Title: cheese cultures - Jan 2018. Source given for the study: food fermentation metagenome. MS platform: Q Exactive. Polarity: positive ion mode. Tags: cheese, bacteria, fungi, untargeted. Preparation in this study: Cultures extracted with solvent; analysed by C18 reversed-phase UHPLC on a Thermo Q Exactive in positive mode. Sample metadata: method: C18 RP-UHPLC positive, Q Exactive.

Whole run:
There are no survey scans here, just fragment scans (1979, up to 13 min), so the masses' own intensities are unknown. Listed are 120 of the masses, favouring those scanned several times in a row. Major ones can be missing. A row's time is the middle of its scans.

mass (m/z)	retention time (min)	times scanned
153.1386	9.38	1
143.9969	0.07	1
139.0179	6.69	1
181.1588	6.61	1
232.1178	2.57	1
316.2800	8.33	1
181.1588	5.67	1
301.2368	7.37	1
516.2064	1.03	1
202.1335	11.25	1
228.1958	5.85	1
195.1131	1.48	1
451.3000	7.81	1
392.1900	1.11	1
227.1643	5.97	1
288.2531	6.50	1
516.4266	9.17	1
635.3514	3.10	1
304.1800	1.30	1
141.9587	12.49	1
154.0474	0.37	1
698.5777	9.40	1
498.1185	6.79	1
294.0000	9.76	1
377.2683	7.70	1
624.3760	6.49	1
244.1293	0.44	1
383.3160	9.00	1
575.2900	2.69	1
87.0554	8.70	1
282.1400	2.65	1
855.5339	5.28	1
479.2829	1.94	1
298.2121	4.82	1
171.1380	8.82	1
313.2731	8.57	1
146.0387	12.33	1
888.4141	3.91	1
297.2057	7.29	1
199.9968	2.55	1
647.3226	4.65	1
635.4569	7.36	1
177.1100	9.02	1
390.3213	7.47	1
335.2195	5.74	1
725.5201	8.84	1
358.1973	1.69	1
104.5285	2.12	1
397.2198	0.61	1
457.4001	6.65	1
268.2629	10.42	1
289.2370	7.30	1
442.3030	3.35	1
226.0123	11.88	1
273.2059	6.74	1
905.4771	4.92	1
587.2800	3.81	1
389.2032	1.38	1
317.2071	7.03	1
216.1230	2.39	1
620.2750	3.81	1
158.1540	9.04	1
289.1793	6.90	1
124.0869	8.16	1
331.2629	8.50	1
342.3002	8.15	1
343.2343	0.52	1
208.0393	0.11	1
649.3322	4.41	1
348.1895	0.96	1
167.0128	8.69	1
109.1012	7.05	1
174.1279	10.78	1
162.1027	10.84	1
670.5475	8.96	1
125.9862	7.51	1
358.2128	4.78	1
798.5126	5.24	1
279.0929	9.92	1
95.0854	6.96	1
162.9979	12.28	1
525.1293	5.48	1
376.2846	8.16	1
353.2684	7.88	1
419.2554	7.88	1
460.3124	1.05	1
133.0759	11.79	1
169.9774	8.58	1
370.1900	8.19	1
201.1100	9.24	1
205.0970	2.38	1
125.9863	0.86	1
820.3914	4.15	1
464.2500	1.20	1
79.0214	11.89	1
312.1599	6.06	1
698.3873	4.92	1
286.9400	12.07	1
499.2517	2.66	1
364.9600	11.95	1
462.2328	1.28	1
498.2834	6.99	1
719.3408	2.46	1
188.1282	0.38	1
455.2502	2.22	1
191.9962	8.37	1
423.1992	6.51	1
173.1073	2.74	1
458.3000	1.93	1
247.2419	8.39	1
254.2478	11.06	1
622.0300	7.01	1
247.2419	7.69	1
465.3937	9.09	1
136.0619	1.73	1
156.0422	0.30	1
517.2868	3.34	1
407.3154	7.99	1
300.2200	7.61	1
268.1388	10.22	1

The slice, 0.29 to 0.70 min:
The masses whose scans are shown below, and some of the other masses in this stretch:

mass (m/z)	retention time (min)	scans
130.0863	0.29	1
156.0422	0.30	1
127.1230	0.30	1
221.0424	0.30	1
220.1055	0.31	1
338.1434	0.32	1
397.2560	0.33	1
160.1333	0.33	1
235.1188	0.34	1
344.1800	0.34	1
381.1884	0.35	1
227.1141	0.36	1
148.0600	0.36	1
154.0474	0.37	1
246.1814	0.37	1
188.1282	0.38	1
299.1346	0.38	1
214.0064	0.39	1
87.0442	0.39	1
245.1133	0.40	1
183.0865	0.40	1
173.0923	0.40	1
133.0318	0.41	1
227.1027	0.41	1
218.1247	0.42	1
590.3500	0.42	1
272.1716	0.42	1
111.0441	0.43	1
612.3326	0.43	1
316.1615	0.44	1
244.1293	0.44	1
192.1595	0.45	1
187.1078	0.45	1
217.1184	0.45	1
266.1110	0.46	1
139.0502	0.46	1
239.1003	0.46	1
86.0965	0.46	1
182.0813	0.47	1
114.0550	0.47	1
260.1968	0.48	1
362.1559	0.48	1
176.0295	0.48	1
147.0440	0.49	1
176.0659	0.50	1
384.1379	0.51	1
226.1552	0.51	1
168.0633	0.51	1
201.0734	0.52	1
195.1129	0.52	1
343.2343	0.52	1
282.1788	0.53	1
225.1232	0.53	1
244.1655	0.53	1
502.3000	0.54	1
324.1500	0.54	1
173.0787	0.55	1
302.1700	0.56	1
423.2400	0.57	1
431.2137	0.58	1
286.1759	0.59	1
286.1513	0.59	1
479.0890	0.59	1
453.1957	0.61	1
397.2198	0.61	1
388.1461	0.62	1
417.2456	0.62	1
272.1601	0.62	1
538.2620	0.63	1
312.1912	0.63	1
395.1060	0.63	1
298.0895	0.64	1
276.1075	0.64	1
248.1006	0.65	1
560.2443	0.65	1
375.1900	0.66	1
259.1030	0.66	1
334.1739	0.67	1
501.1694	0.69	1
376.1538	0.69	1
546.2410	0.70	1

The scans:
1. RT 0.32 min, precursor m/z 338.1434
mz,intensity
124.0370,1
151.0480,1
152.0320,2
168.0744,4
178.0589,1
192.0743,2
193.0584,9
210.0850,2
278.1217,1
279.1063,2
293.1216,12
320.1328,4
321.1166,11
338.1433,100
Likely formula C12H21N5O5 ([M+Na]+, ion C12H21N5NaO5+). (p = 0.99). Class: Carboxylic acids and derivatives.
Fragment ions:
- 338.1433 C12H21N5NaO5+ (precursor)
- 321.1166 C12H18N4NaO5+ (NH3 lost)
- 320.1328 C12H19N5NaO4+ (H2O lost)
- 293.1216 C11H18N4NaO4+ (CH3NO lost)
- 279.1063 C10H16N4NaO4+ (C2H5NO lost)
- 278.1217 C10H17N5NaO3+ (C2H4O2 lost)
- 210.0850 C7H13N3NaO3+
- 193.0584 C7H10N2NaO3+
- 192.0743 C7H11N3NaO2+
- 178.0589 C6H9N3NaO2+
- 168.0744 C5H11N3NaO2+
- 152.0320 C5H7NNaO3+
- 151.0480 C5H8N2NaO2+
- 124.0370 C4H7NNaO2+
Ranked candidates for C12H21N5O5 [M+Na]+:
- N2-Acetyl-glutaminyl-glutamamide, CC(=O)NC(CCC(N)=O)C(=O)NC(CCC(N)=O)C(N)=O (54%)
- not listed (46%)

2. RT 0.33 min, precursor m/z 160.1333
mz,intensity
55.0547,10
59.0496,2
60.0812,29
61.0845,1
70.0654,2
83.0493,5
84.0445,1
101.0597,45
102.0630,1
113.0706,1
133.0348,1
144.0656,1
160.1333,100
Ion formula C8H18NO2+; adduct and structure open. (p = 1.00).
Fragment ions:
- 160.1333 C8H18NO2+ (precursor)
- 101.0597 C5H9O2+ (C3H9N lost)
- 83.0493 C5H7O+
- 60.0812 C3H10N+
- 55.0547 C4H7+

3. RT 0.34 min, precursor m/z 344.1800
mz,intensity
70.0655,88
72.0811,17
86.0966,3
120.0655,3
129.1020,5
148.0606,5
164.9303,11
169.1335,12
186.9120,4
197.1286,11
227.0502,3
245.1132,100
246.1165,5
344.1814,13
Likely formula C15H25N3O6 ([M+H]+, ion C15H26N3O6+). (p = 0.99). Class: Polypeptides.
Fragment ions:
- 344.1814 C15H26N3O6+ (precursor)
- 245.1132 C10H17N2O5+ (C5H9NO lost)
- 197.1286 C10H17N2O2+
- 169.1335 C9H17N2O+
- 148.0606 C5H10NO4+
- 129.1020 C6H13N2O+
- 72.0811 C4H10N+
- 70.0655 C4H8N+
Ranked candidates for C15H25N3O6 [M+H]+:
- Val-Pro-Glu, CC(C)C(N)C(=O)N1CCCC1C(=O)NC(CCC(=O)O)C(=O)O (53%)
- not listed (47%)

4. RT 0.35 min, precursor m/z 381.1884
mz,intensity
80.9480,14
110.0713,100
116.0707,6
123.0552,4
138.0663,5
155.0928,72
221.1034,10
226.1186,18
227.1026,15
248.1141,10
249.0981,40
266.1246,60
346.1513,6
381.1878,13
Likely formula C16H24N6O5 ([M+H]+, ion C16H25N6O5+). (p = 0.97).
Fragment ions:
- 381.1878 C16H25N6O5+ (precursor)
- 346.1513 C16H20N5O4+ (H2O + NH3 lost)
- 266.1246 C11H16N5O3+
- 249.0981 C11H13N4O3+
- 248.1141 C11H14N5O2+
- 227.1026 C10H15N2O4+
- 226.1186 C10H16N3O3+
- 221.1034 C10H13N4O2+
- 155.0928 C6H11N4O+
- 138.0663 C6H8N3O+
- 123.0552 C6H7N2O+
- 116.0707 C5H10NO2+
- 110.0713 C5H8N3+
Ranked candidates for C16H24N6O5 [M+H]+:
- NC(=O)CCC(NC(=O)C(N)Cc1cnc[nH]1)C(=O)N1CCCC1C(=O)O (43%)
- not listed (57%)

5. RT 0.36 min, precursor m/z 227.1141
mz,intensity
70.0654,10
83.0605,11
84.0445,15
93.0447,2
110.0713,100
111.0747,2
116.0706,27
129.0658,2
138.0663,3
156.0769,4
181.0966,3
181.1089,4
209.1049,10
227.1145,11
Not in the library, but it fragments like Histidinyl-Isoleucine (CCC(C)C(NC(=O)C(N)Cc1c[nH]cn1)C(=O)O) offset by -42.0470 = -C3H6. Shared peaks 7, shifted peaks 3. So [M+H]+ of C9H14N4O3. The formula is firmer than the structure.
Fragment ions:
- 227.1145 C9H15N4O3+ (precursor)
- 181.1089 C8H13N4O+ (CH2O2 lost)
- 156.0769 C6H10N3O2+ (C3H5NO lost)
- 138.0663 C6H8N3O+ (C3H7NO2 lost)
- 110.0713 C5H8N3+
- 93.0447 C5H5N2+
- 84.0445 C4H6NO+
- 83.0605 C4H7N2+
- 70.0654 C4H8N+

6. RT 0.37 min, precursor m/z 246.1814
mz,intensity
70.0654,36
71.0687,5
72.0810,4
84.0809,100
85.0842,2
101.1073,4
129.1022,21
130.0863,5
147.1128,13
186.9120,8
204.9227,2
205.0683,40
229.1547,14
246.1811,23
Likely formula C11H23N3O3 ([M+H]+, ion C11H24N3O3+). (p = 0.94). Class: Carboxylic acids and derivatives.
Fragment ions:
- 246.1811 C11H24N3O3+ (precursor)
- 229.1547 C11H21N2O3+ (NH3 lost)
- 147.1128 C6H15N2O2+ (C5H9NO lost)
- 130.0863 C6H12NO2+
- 129.1022 C6H13N2O+
- 101.1073 C5H13N2+
- 84.0809 C5H10N+
- 70.0654 C4H8N+

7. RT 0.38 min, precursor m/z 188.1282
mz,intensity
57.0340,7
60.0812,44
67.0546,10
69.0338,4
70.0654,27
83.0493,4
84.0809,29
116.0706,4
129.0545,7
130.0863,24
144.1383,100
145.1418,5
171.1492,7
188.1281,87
Ion formula C9H18NO3+; adduct and structure open. (p = 0.99).
Fragment ions:
- 188.1281 C9H18NO3+ (precursor)
- 144.1383 C8H18NO+ (CO2 lost)
- 130.0863 C6H12NO2+ (C3H6O lost)
- 129.0545 C6H9O3+ (C3H9N lost)
- 84.0809 C5H10N+
- 83.0493 C5H7O+
- 70.0654 C4H8N+
- 69.0338 C4H5O+
- 67.0546 C5H7+
- 60.0812 C3H10N+
- 57.0340 C3H5O+

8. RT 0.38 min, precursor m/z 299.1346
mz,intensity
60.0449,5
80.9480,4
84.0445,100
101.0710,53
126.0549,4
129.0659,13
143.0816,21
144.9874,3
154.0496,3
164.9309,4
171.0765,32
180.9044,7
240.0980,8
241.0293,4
Likely formula C12H18N4O5 ([M+H]+, ion C12H19N4O5+). (p = 0.72). Class: Carboxylic acids and derivatives.
Fragment ions:
- 240.0980 C10H14N3O4+ (C2H5NO lost)
- 171.0765 C7H11N2O3+
- 143.0816 C6H11N2O2+
- 129.0659 C5H9N2O2+
- 126.0549 C6H8NO2+
- 101.0710 C4H9N2O+
- 84.0445 C4H6NO+
- 60.0449 C2H6NO+
Ranked candidates for C12H18N4O5 [M+H]+:
- CC(=O)NC(CCC(N)=O)C(=O)NC1CCC(=O)NC1=O (in silico) (16%)
- CC(=O)NC(CCC(N)=O)C(=O)NC(=O)C1CCC(=O)N1 (in silico) (3%)
- not listed (81%)

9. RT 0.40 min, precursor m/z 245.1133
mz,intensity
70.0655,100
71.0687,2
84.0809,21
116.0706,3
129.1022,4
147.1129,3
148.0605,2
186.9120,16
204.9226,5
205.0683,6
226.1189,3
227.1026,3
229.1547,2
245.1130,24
Ion formula C10H17N2O5+; adduct and structure open. (p = 1.00). Class: Carboxylic acids and derivatives.
Fragment ions:
- 245.1130 C10H17N2O5+ (precursor)
- 129.1022 C6H13N2O+
- 84.0809 C5H10N+
- 70.0655 C4H8N+

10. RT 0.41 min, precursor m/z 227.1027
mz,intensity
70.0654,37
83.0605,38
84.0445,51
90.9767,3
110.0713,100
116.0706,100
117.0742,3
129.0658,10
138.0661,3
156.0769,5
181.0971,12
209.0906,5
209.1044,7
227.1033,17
Ion formula C10H15N2O4+; adduct and structure open. (p = 1.00).
Fragment ions:
- 227.1033 C10H15N2O4+ (precursor)
- 181.0971 C9H13N2O2+ (CH2O2 lost)
- 129.0658 C5H9N2O2+ (C5H6O2 lost)
- 116.0706 C5H10NO2+
- 84.0445 C4H6NO+
- 83.0605 C4H7N2+
- 70.0654 C4H8N+

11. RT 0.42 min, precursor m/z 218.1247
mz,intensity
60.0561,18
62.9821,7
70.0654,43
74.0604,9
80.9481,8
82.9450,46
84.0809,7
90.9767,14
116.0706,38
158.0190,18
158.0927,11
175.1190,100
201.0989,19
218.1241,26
Likely formula C7H15N5O3 ([M+H]+, ion C7H16N5O3+). (p = 0.91). Class: Carboxylic acids and derivatives.
Fragment ions:
- 218.1241 C7H16N5O3+ (precursor)
- 201.0989 C7H13N4O3+ (NH3 lost)
- 175.1190 C6H15N4O2+ (HNCO lost)
- 158.0927 C6H12N3O2+ (CH4N2O lost)
- 116.0706 C5H10NO2+
- 84.0809 C5H10N+
- 74.0604 C3H8NO+
- 70.0654 C4H8N+
Ranked candidates for C7H15N5O3 [M+H]+:
- carbamoyl 2-amino-5-(diaminomethylideneamino)pentanoate, NC(=O)OC(=O)C(N)CCCN=C(N)N (13%)
- NC(=O)NC(CCCN=C(N)N)C(=O)O (9%)
- not listed (78%)

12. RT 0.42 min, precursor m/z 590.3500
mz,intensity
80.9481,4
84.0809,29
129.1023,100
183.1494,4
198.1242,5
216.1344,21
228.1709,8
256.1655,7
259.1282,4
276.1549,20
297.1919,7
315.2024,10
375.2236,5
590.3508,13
Likely formula C25H47N7O9 ([M+H]+, ion C25H48N7O9+). (p = 1.00).
Fragment ions:
- 590.3508 C25H48N7O9+ (precursor)
- 375.2236 C16H31N4O6+
- 315.2024 C14H27N4O4+
- 276.1549 C11H22N3O5+
- 259.1282 C11H19N2O5+
- 256.1655 C12H22N3O3+
- 228.1709 C11H22N3O2+
- 216.1344 C9H18N3O3+
- 198.1242 C9H16N3O2+
- 183.1494 C10H19N2O+
- 129.1023 C6H13N2O+
- 84.0809 C5H10N+
Ranked candidates for C25H47N7O9 [M+H]+:
- CC(C)C(NC(=O)C(CCCCN)NC(=O)C(N)CO)C(=O)NC(CCCCN)C(=O)NC(CCC(=O)O)C(=O)O (in silico) (12%)
- not listed (88%)

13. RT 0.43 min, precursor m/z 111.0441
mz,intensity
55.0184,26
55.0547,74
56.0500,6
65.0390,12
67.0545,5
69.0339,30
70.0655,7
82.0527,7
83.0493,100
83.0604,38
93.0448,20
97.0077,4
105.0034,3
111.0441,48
Likely formula C6H6O2 ([M+H]+, ion C6H7O2+). (p = 0.91).
Fragment ions:
- 111.0441 C6H7O2+ (precursor)
- 83.0493 C5H7O+ (CO lost)
- 69.0339 C4H5O+ (C2H2O lost)
- 67.0545 C5H7+ (CO2 lost)
- 65.0390 C5H5+ (CH2O2 lost)
- 55.0547 C4H7+ (C2O2 lost)
- 55.0184 C3H3O+ (C3H4O lost)
Ranked candidates for C6H6O2 [M+H]+:
- 2-Furanacetaldehyde, O=CCc1ccco1 (39%)
- Hydroquinone, Oc1ccc(O)cc1 (5%)
- Resorcinol, Oc1cccc(O)c1 (4%)
- 2-(furan-3-yl)acetaldehyde, O=CCc1ccoc1 (3%)
- not listed (49%)

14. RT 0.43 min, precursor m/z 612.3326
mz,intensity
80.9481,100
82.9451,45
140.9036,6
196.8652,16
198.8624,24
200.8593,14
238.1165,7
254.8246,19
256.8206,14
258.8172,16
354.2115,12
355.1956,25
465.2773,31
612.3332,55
Elutes with scan 12, and together they fit one molecule, C25H47N7O9, as [M+H]+ there and [M+Na]+ here. That would make the ion C25H47N7NaO9+.

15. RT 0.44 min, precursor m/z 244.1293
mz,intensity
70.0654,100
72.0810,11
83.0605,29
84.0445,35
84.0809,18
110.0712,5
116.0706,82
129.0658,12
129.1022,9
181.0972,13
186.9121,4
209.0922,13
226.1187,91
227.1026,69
Ion formula C10H18N3O4+; adduct and structure open. (p = 1.00). Class: Carboxylic acids and derivatives.
Fragment ions:
- 227.1026 C10H15N2O4+ (NH3 lost)
- 226.1187 C10H16N3O3+ (H2O lost)
- 209.0922 C10H13N2O3+ (H2O + NH3 lost)
- 181.0972 C9H13N2O2+ (CH5NO2 lost)
- 129.1022 C6H13N2O+
- 129.0658 C5H9N2O2+
- 116.0706 C5H10NO2+
- 110.0712 C5H8N3+
- 84.0809 C5H10N+
- 84.0445 C4H6NO+
- 83.0605 C4H7N2+
- 72.0810 C4H10N+
- 70.0654 C4H8N+

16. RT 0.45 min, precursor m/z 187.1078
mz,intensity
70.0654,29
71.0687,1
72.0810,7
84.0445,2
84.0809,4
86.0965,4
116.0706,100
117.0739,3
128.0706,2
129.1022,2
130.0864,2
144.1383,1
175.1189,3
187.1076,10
Ion formula C8H15N2O3+; adduct and structure open. (p = 1.00). Class: Carboxylic acids and derivatives.
Fragment ions:
- 187.1076 C8H15N2O3+ (precursor)
- 116.0706 C5H10NO2+ (C3H5NO lost)
- 72.0810 C4H10N+
- 70.0654 C4H8N+

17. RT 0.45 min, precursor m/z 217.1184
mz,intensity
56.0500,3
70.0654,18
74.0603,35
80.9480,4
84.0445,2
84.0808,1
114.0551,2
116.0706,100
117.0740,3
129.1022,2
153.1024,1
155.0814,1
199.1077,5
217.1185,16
C9H16N2O4, seen as [M+H]+. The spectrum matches H-thr-pro-oh, CC(O)C(N)C(=O)N1CCCC1C(=O)O (MSI level 2). Compound class: Organic acids and derivatives > Carboxylic acids and derivatives.
Fragment ions:
- 217.1185 C9H17N2O4+ (precursor)
- 199.1077 C9H15N2O3+ (H2O lost)
- 155.0814 C7H11N2O2+ (C2H6O2 lost)
- 153.1024 C8H13N2O+ (CH2O2 + H2O lost)
- 129.1022 C6H13N2O+ (C3H4O3 lost)
- 116.0706 C5H10NO2+ from *N1CCCC1C(=O)O
- 114.0551 C5H8NO2+ from *N1CCCC1C(=O)O
- 84.0808 C5H10N+
- 84.0445 C4H6NO+
- 74.0603 C3H8NO+
- 70.0654 C4H8N+ pyrrolinium (proline/pyrrolidine immonium)
- 56.0500 C3H6N+

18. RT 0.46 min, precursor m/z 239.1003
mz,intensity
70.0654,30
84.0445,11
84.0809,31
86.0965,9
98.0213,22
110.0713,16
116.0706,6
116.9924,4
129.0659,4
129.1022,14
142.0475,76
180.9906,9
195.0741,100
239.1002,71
Appears at about the same time as scan 17, and the two masses fit one molecule, C9H16N2O4, as [M+H]+ there and [M+Na]+ here. That would make the ion C9H16N2NaO4+.
Fragment ions:
- 239.1002 C9H16N2NaO4+ (precursor)
- 195.0741 C7H12N2NaO3+ (C2H4O lost)
- 142.0475 C4H9NNaO3+ (C5H7NO lost)
- 129.1022 C6H13N2O+
- 116.0706 C5H10NO2+
- 98.0213 C2H5NNaO2+
- 86.0965 C5H12N+
- 84.0809 C5H10N+
- 84.0445 C4H6NO+
- 70.0654 C4H8N+
Ranked candidates for C9H16N2O4 [M+Na]+:
- H-thr-pro-oh, CC(O)C(N)C(=O)N1CCCC1C(=O)O (41%)
- prolylthreonine, CC(O)C(NC(=O)C1CCCN1)C(=O)O (7%)
- not listed (52%)

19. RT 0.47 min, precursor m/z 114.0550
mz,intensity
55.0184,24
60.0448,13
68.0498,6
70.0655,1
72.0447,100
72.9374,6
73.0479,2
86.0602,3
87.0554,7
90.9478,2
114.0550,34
Ion formula C5H8NO2+; adduct and structure open. (p = 1.00).
Fragment ions:
- 114.0550 C5H8NO2+ (precursor)
- 72.0447 C3H6NO+ (C2H2O lost)
- 68.0498 C4H6N+ (CH2O2 lost)
- 60.0448 C2H6NO+ (C3H2O lost)
- 55.0184 C3H3O+ (C2H5NO lost)

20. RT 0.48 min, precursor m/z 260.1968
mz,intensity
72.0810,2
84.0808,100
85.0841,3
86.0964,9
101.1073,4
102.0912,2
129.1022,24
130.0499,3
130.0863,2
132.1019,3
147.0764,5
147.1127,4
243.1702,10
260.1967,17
Putatively H-Lys-Leu-OH (C12H25N3O3, [M+H]+): CC(C)CC(NC(=O)C(N)CCCCN)C(=O)O The spectrum does not separate it from Lysyl-Isoleucine (CCC(C)C(NC(=O)C(N)CCCCN)C(=O)O). Compound class: Organic acids and derivatives > Carboxylic acids and derivatives.
Fragment ions:
- 260.1967 C12H26N3O3+ (precursor)
- 243.1702 C12H23N2O3+ (NH3 lost)
- 147.1127 C6H15N2O2+
- 147.0764 C5H11N2O3+
- 132.1019 C6H14NO2+
- 130.0863 C6H12NO2+
- 130.0499 C5H8NO3+
- 129.1022 C6H13N2O+
- 102.0912 C5H12NO+
- 101.1073 C5H13N2+
- 86.0964 C5H12N+
- 84.0808 C5H10N+

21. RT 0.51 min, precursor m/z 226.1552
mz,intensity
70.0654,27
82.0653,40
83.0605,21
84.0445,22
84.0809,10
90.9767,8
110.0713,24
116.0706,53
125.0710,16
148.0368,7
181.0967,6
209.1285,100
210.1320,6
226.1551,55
Ion formula C11H20N3O2+; adduct and structure open. (p = 0.95).
Fragment ions:
- 226.1551 C11H20N3O2+ (precursor)
- 209.1285 C11H17N2O2+ (NH3 lost)
- 181.0967 C9H13N2O2+ (C2H7N lost)
- 125.0710 C6H9N2O+
- 116.0706 C5H10NO2+
- 110.0713 C5H8N3+
- 84.0809 C5H10N+
- 84.0445 C4H6NO+
- 83.0605 C4H7N2+
- 82.0653 C5H8N+
- 70.0654 C4H8N+

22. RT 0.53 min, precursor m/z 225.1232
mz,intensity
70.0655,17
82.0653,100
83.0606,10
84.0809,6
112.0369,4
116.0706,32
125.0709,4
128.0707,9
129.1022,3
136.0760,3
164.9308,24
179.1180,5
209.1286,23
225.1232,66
Likely formula C11H16N2O3 ([M+H]+, ion C11H17N2O3+). (p = 0.98). Class: Carboxylic acids and derivatives.
Fragment ions:
- 225.1232 C11H17N2O3+ (precursor)
- 179.1180 C10H15N2O+ (CH2O2 lost)
- 128.0707 C6H10NO2+ (C5H7NO lost)
- 125.0709 C6H9N2O+
- 116.0706 C5H10NO2+
- 84.0809 C5H10N+
- 83.0606 C4H7N2+
- 82.0653 C5H8N+
- 70.0655 C4H8N+
Ranked candidates for C11H16N2O3 [M+H]+:
- O=C(O)C1CCCN1C(=O)C1CCC=CN1 (in silico) (12%)
- not listed (88%)

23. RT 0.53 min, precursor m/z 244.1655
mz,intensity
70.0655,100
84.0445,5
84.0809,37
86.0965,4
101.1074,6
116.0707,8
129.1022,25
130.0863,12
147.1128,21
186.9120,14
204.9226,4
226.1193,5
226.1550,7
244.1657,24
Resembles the [M+H]+ spectrum of isoleucyl-lysine (CCC(C)C(N)C(=O)NC(CCCCN)C(=O)O, m/z 260.1969); the precursor differs by -CH4. (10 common, 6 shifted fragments) Formula C11H21N3O3, [M+H]+. The scaffold is a hypothesis.
Fragment ions:
- 244.1657 C11H22N3O3+ (precursor)
- 226.1550 C11H20N3O2+ (H2O lost)
- 147.1128 C6H15N2O2+ (C5H7NO lost)
- 130.0863 C6H12NO2+
- 129.1022 C6H13N2O+
- 116.0707 C5H10NO2+
- 101.1074 C5H13N2+
- 86.0965 C5H12N+
- 84.0809 C5H10N+
- 84.0445 C4H6NO+
- 70.0655 C4H8N+

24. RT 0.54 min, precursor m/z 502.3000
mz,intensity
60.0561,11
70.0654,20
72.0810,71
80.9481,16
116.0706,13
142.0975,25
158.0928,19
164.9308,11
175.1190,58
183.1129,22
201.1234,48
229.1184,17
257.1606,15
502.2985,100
Likely formula C21H39N7O7 ([M+H]+, ion C21H40N7O7+). (p = 0.89).
Fragment ions:
- 502.2985 C21H40N7O7+ (precursor)
- 257.1606 C11H21N4O3+
- 229.1184 C10H17N2O4+
- 201.1234 C9H17N2O3+
- 183.1129 C9H15N2O2+
- 175.1190 C6H15N4O2+
- 158.0928 C6H12N3O2+
- 142.0975 C6H12N3O+
- 116.0706 C5H10NO2+
- 72.0810 C4H10N+
- 70.0654 C4H8N+
Ranked candidates for C21H39N7O7 [M+H]+:
- CC(C)C(NC(=O)C(N)CCC(=O)O)C(=O)NC(C(=O)NC(CCCNC(=N)N)C(=O)O)C(C)C (in silico) (10%)
- CC(C)C(N)C(=O)NC(CCC(=O)O)C(=O)NC(C(=O)NC(CCCNC(=N)N)C(=O)O)C(C)C (in silico) (6%)
- not listed (84%)

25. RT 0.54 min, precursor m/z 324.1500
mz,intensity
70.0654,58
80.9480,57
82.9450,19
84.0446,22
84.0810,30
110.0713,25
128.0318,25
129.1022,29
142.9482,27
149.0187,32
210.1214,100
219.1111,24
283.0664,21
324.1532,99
Fragments with one fitting formula: 129.1022 C6H13N2O+, 110.0713 C5H8N3+, 84.0810 C5H10N+, 84.0446 C4H6NO+, 70.0654 C4H8N+. Commonly read as 110.0713 (histidine immonium), 84.0810 (lysine or pipecolate immonium), 84.0446 (glutamate or glutamine fragment), though other structures fit.

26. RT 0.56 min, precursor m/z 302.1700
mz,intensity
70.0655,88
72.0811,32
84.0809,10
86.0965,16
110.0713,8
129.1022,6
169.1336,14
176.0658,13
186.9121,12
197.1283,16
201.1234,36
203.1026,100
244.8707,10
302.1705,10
Tentatively Val-Pro-Ser, CC(C)C(N)C(=O)N1CCCC1C(=O)NC(CO)C(=O)O or a related isomer (C13H23N3O5, [M+H]+). (p = 0.56). Class: Polypeptides.
Fragment ions:
- 302.1705 C13H24N3O5+ (precursor)
- 203.1026 C8H15N2O4+ (C5H9NO lost)
- 201.1234 C9H17N2O3+
- 197.1283 C10H17N2O2+
- 176.0658 C5H10N3O4+
- 169.1336 C9H17N2O+
- 129.1022 C6H13N2O+
- 110.0713 C5H8N3+
- 86.0965 C5H12N+
- 84.0809 C5H10N+
- 72.0811 C4H10N+
- 70.0655 C4H8N+

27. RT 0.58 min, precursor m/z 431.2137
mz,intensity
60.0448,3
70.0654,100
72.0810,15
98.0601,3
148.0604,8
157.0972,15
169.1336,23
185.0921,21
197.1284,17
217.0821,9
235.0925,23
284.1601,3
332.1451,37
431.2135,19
Likely formula C18H30N4O8 ([M+H]+, ion C18H31N4O8+). (p = 1.00). Class: Polypeptides.
Fragment ions:
- 431.2135 C18H31N4O8+ (precursor)
- 332.1451 C13H22N3O7+ (C5H9NO lost)
- 235.0925 C8H15N2O6+
- 217.0821 C8H13N2O5+
- 197.1284 C10H17N2O2+
- 185.0921 C8H13N2O3+
- 169.1336 C9H17N2O+
- 157.0972 C7H13N2O2+
- 148.0604 C5H10NO4+
- 72.0810 C4H10N+
- 70.0654 C4H8N+
Ranked candidates for C18H30N4O8 [M+H]+:
- CC(C)C(N)C(=O)N1CCCC1C(=O)NC(CO)C(=O)NC(CCC(=O)O)C(=O)O (in silico) (20%)
- not listed (80%)

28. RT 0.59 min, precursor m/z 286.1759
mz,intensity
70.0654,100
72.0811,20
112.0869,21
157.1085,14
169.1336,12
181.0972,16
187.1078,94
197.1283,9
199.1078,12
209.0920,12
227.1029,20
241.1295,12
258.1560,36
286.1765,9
Likely formula C13H23N3O4 ([M+H]+, ion C13H24N3O4+). (p = 0.99).
Fragment ions:
- 286.1765 C13H24N3O4+ (precursor)
- 227.1029 C10H15N2O4+ (C3H9N lost)
- 209.0920 C10H13N2O3+
- 199.1078 C9H15N2O3+ (C4H9NO lost)
- 197.1283 C10H17N2O2+ (C3H7NO2 lost)
- 187.1078 C8H15N2O3+ (C5H9NO lost)
- 181.0972 C9H13N2O2+
- 169.1336 C9H17N2O+
- 112.0869 C5H10N3+
- 72.0811 C4H10N+
- 70.0654 C4H8N+
Ranked candidates for C13H23N3O4 [M+H]+:
- Val-Pro-Ala, CC(NC(=O)C1CCCN1C(=O)C(N)C(C)C)C(=O)O (29%)
- not listed (71%)

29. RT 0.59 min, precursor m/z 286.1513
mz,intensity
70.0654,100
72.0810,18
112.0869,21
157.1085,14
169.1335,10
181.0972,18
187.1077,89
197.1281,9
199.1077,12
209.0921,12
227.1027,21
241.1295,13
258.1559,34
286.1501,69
Likely formula C11H19N5O4 ([M+H]+, ion C11H20N5O4+). (p = 0.77). Class: Carboxylic acids and derivatives.
Fragment ions:
- 286.1501 C11H20N5O4+ (precursor)
- 258.1559 C10H20N5O3+ (CO lost)
- 241.1295 C10H17N4O3+ (CH3NO lost)
- 227.1027 C10H15N2O4+ (CH5N3 lost)
- 209.0921 C10H13N2O3+ (CH7N3O lost)
- 199.1077 C9H15N2O3+ (C2H5N3O lost)
- 197.1281 C10H17N2O2+ (CH3N3O2 lost)
- 187.1077 C8H15N2O3+ (C3H5N3O lost)
- 181.0972 C9H13N2O2+
- 169.1335 C9H17N2O+
- 157.1085 C6H13N4O+
- 112.0869 C5H10N3+
- 72.0810 C4H10N+
- 70.0654 C4H8N+
Ranked candidates for C11H19N5O4 [M+H]+:
- cyclo(L-arginyl-glutamyl), N=C(N)NCCCC1NC(=O)C(CCC(=O)O)NC1=O (41%)
- NC(N)=NCCCC(N)C(=O)OC(=O)C1CCC(=O)N1 (3%)
- CC1OC(=O)C(CCCNC(=N)N)NC(=O)CNC1=O (in silico) (3%)
- not listed (53%)

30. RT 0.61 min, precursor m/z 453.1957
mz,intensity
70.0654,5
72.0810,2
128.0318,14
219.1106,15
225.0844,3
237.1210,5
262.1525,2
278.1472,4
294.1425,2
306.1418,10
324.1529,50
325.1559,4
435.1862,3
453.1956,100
Comes out with scan 27, and together they fit one molecule, C18H30N4O8, as [M+H]+ there and [M+Na]+ here. That would make the ion C18H30N4NaO8+.
Fragment ions:
- 453.1956 C18H30N4NaO8+ (precursor)
- 435.1862 C18H28N4NaO7+ (H2O lost)
- 324.1529 C13H23N3NaO5+
- 306.1418 C13H21N3NaO4+
- 278.1472 C12H21N3NaO3+
- 237.1210 C10H18N2NaO3+
- 225.0844 C8H14N2NaO4+
- 219.1106 C10H16N2NaO2+
- 128.0318 C3H7NNaO3+
- 70.0654 C4H8N+
Ranked candidates for C18H30N4O8 [M+Na]+:
- CC(C)C(N)C(=O)N1CCCC1C(=O)NC(CO)C(=O)NC(CCC(=O)O)C(=O)O (in silico) (18%)
- not listed (82%)

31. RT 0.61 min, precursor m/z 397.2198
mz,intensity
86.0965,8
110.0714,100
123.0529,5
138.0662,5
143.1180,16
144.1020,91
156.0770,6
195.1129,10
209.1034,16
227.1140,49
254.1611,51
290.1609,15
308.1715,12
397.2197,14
Likely formula C17H28N6O5 ([M+H]+, ion C17H29N6O5+). (p = 0.94). Class: Polypeptides.
Fragment ions:
- 397.2197 C17H29N6O5+ (precursor)
- 308.1715 C14H22N5O3+ (C3H7NO2 lost)
- 290.1609 C14H20N5O2+
- 254.1611 C11H20N5O2+
- 227.1140 C9H15N4O3+
- 209.1034 C9H13N4O2+
- 195.1129 C10H15N2O2+
- 156.0770 C6H10N3O2+
- 144.1020 C7H14NO2+
- 143.1180 C7H15N2O+
- 138.0662 C6H8N3O+
- 110.0714 C5H8N3+
- 86.0965 C5H12N+
Ranked candidates for C17H28N6O5 [M+H]+:
- CC(C)CC(NC(=O)CN)C(=O)NC(Cc1cnc[nH]1)C(=O)NC(C)C(=O)O (in silico) (12%)
- CCC(C)C(NC(=O)CN)C(=O)NC(Cc1cnc[nH]1)C(=O)NC(C)C(=O)O (in silico) (10%)
- not listed (78%)

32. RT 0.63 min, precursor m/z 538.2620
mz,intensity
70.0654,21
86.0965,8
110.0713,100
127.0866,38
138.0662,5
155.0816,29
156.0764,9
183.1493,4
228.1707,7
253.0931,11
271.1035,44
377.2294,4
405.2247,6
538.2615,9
Likely formula C23H35N7O8 ([M+H]+, ion C23H36N7O8+). (p = 1.00). Class: Polypeptides.
Fragment ions:
- 538.2615 C23H36N7O8+ (precursor)
- 271.1035 C10H15N4O5+
- 253.0931 C10H13N4O4+
- 228.1707 C11H22N3O2+
- 183.1493 C10H19N2O+
- 156.0764 C6H10N3O2+
- 155.0816 C7H11N2O2+
- 138.0662 C6H8N3O+
- 127.0866 C6H11N2O+
- 110.0713 C5H8N3+
- 86.0965 C5H12N+
- 70.0654 C4H8N+
Ranked candidates for C23H35N7O8 [M+H]+:
- CC(C)CC(NC(=O)C1CCCN1C(=O)CN)C(=O)NC(Cc1cnc[nH]1)C(=O)NC(CC(=O)O)C(=O)O (in silico) (17%)
- not listed (83%)

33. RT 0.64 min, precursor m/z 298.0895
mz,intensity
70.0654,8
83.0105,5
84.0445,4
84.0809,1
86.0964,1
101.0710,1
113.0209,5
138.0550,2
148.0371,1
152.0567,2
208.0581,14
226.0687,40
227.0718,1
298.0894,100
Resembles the [M+Na]+ spectrum of N-Acetylmuramic Acid (CC(=O)NC1C(O)OC(CO)C(O)C1OC(C)C(=O)O, m/z 316.1003); the precursor differs by -H2O. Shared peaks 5, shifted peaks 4. That gives C11H17NNaO7+. The formula is firmer than the structure.
Fragment ions:
- 298.0894 C11H17NNaO7+ (precursor)
- 226.0687 C8H13NNaO5+ (C3H4O2 lost)
- 208.0581 C8H11NNaO4+ (C3H6O3 lost)
- 148.0371 C6H7NNaO2+
- 138.0550 C7H8NO2+
- 113.0209 C3H6NaO3+
- 84.0445 C4H6NO+
- 83.0105 C2H4NaO2+
- 70.0654 C4H8N+

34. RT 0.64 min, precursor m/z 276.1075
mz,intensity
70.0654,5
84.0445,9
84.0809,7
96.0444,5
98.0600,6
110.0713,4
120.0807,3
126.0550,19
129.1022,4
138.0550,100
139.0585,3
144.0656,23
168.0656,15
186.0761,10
Ion formula C11H18NO7+; adduct and structure open. (p = 1.00). Class: Organooxygen compounds.
Fragment ions:
- 186.0761 C8H12NO4+ (C3H6O3 lost)
- 168.0656 C8H10NO3+
- 144.0656 C6H10NO3+
- 138.0550 C7H8NO2+
- 126.0550 C6H8NO2+
- 98.0600 C5H8NO+
- 96.0444 C5H6NO+
- 84.0809 C5H10N+
- 84.0445 C4H6NO+
- 70.0654 C4H8N+

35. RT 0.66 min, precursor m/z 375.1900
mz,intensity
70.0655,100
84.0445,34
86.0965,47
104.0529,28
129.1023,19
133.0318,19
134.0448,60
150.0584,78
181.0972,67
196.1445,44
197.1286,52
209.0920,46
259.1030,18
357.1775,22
Fragments with one fitting formula: 129.1023 C6H13N2O+, 86.0965 C5H12N+, 84.0445 C4H6NO+, 70.0655 C4H8N+. Commonly read as 86.0965 (leucine or isoleucine immonium), 84.0445 (glutamate or glutamine fragment), 70.0655 (proline immonium), though other structures fit.

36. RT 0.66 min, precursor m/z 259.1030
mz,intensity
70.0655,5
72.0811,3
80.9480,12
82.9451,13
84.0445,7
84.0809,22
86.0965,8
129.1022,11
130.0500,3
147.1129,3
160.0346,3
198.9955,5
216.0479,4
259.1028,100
Fragments with one fitting formula: 130.0500 C5H8NO3+, 129.1022 C6H13N2O+, 84.0445 C4H6NO+, 72.0811 C4H10N+, 70.0655 C4H8N+. Commonly read as 84.0445 (glutamate or glutamine fragment), 70.0655 (proline immonium), though other structures fit.

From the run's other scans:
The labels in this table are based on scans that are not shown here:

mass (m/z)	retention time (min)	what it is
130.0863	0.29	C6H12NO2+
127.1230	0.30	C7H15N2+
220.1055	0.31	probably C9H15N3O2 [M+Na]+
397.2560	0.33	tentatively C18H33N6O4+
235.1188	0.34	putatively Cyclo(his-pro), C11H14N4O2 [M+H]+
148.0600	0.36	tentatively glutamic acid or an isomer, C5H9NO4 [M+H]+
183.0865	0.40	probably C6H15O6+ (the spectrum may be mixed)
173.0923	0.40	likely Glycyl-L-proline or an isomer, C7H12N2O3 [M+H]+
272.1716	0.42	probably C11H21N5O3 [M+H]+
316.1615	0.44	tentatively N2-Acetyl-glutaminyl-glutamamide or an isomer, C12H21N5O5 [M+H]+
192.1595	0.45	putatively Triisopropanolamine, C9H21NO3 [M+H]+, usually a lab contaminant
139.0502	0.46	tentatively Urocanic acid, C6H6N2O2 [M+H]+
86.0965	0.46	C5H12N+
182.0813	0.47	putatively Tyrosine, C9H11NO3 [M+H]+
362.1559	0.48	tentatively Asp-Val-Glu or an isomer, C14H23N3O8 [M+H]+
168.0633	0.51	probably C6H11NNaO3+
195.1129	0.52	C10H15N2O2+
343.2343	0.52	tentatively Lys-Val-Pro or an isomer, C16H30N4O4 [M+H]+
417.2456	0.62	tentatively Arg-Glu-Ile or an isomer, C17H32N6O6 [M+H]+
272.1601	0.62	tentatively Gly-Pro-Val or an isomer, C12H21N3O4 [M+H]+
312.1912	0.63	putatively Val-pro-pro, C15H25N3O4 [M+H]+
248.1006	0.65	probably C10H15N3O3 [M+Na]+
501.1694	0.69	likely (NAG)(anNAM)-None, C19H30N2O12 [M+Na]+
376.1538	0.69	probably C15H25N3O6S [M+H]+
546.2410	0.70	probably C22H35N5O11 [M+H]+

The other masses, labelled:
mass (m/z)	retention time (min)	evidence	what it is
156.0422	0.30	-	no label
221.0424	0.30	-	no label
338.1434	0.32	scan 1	probably C12H21N5O5 [M+Na]+
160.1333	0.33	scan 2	C8H18NO2+
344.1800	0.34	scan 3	probably C15H25N3O6 [M+H]+
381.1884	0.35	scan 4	probably C16H24N6O5 [M+H]+
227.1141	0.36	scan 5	probably C9H14N4O3 [M+H]+
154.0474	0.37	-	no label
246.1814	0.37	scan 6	probably C11H23N3O3 [M+H]+
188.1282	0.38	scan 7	C9H18NO3+
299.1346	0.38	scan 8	probably C12H18N4O5 [M+H]+
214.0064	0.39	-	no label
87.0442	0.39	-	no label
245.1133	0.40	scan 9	C10H17N2O5+
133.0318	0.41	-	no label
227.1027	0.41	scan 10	C10H15N2O4+
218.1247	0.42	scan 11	probably C7H15N5O3 [M+H]+
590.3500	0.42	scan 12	probably C25H47N7O9 [M+H]+
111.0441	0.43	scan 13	probably C6H6O2 [M+H]+
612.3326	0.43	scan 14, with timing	probably [M+Na]+ of the molecule that gives 590.3500 (C25H47N7O9)
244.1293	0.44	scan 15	C10H18N3O4+
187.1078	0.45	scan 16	C8H15N2O3+
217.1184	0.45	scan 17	putatively H-thr-pro-oh, C9H16N2O4 [M+H]+
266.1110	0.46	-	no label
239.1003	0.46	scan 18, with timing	probably [M+Na]+ of the molecule that gives 217.1184 (putatively H-thr-pro-oh)
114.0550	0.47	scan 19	C5H8NO2+
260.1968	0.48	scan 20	putatively H-Lys-Leu-OH or an isomer, C12H25N3O3 [M+H]+
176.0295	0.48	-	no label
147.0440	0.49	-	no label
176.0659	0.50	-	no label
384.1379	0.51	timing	probably [M+Na]+ of the molecule that gives 362.1559 (tentatively Asp-Val-Glu or an isomer)
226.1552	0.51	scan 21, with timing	probably [M+H-H2O]+ of the molecule that gives 244.1655 (C11H21N3O3)
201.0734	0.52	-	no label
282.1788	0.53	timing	probably [M+Na]+ of the molecule that gives 260.1968 (putatively H-Lys-Leu-OH or an isomer)
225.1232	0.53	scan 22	probably C11H16N2O3 [M+H]+
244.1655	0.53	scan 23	probably C11H21N3O3 [M+H]+
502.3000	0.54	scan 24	probably C21H39N7O7 [M+H]+
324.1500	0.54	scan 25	no label
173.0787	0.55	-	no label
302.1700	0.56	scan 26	tentatively Val-Pro-Ser or an isomer, C13H23N3O5 [M+H]+
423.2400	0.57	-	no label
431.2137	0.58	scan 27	probably C18H30N4O8 [M+H]+
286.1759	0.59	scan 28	probably C13H23N3O4 [M+H]+
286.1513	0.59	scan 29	probably C11H19N5O4 [M+H]+
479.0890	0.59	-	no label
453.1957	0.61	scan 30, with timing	probably [M+Na]+ of the molecule that gives 431.2137 (C18H30N4O8)
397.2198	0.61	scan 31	probably C17H28N6O5 [M+H]+
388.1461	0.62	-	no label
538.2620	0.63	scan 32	probably C23H35N7O8 [M+H]+
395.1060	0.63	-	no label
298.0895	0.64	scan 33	C11H17NNaO7+
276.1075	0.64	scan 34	C11H18NO7+
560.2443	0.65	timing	probably [M+Na]+ of the molecule that gives 538.2620 (C23H35N7O8)
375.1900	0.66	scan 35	no label
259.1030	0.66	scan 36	no label
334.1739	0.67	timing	probably [M+Na]+ of the molecule that gives 312.1912 (putatively Val-pro-pro)

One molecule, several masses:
- At 0.42 min, 2 masses probably come from one molecule, C25H47N7O9: 590.3500 [M+H]+ and 612.3326 [M+Na]+.
- At 0.45 min, 2 masses probably come from one molecule, putatively H-thr-pro-oh (C9H16N2O4): 217.1184 [M+H]+ and 239.1003 [M+Na]+.
- At 0.48 min, 2 masses probably come from one molecule, putatively H-Lys-Leu-OH or an isomer (C12H25N3O3): 260.1968 [M+H]+ and 282.1788 [M+Na]+.
- At 0.48 min, 2 masses probably come from one molecule, tentatively Asp-Val-Glu or an isomer (C14H23N3O8): 362.1559 [M+H]+ and 384.1379 [M+Na]+.
- At 0.53 min, 2 masses probably come from one molecule, C11H21N3O3: 244.1655 [M+H]+ and 226.1552 [M+H-H2O]+.
- At 0.58 min, 2 masses probably come from one molecule, C18H30N4O8: 431.2137 [M+H]+ and 453.1957 [M+Na]+.
- At 0.63 min, 2 masses probably come from one molecule, C23H35N7O8: 538.2620 [M+H]+ and 560.2443 [M+Na]+.
- At 0.63 min, 2 masses probably come from one molecule, putatively Val-pro-pro (C15H25N3O4): 312.1912 [M+H]+ and 334.1739 [M+Na]+.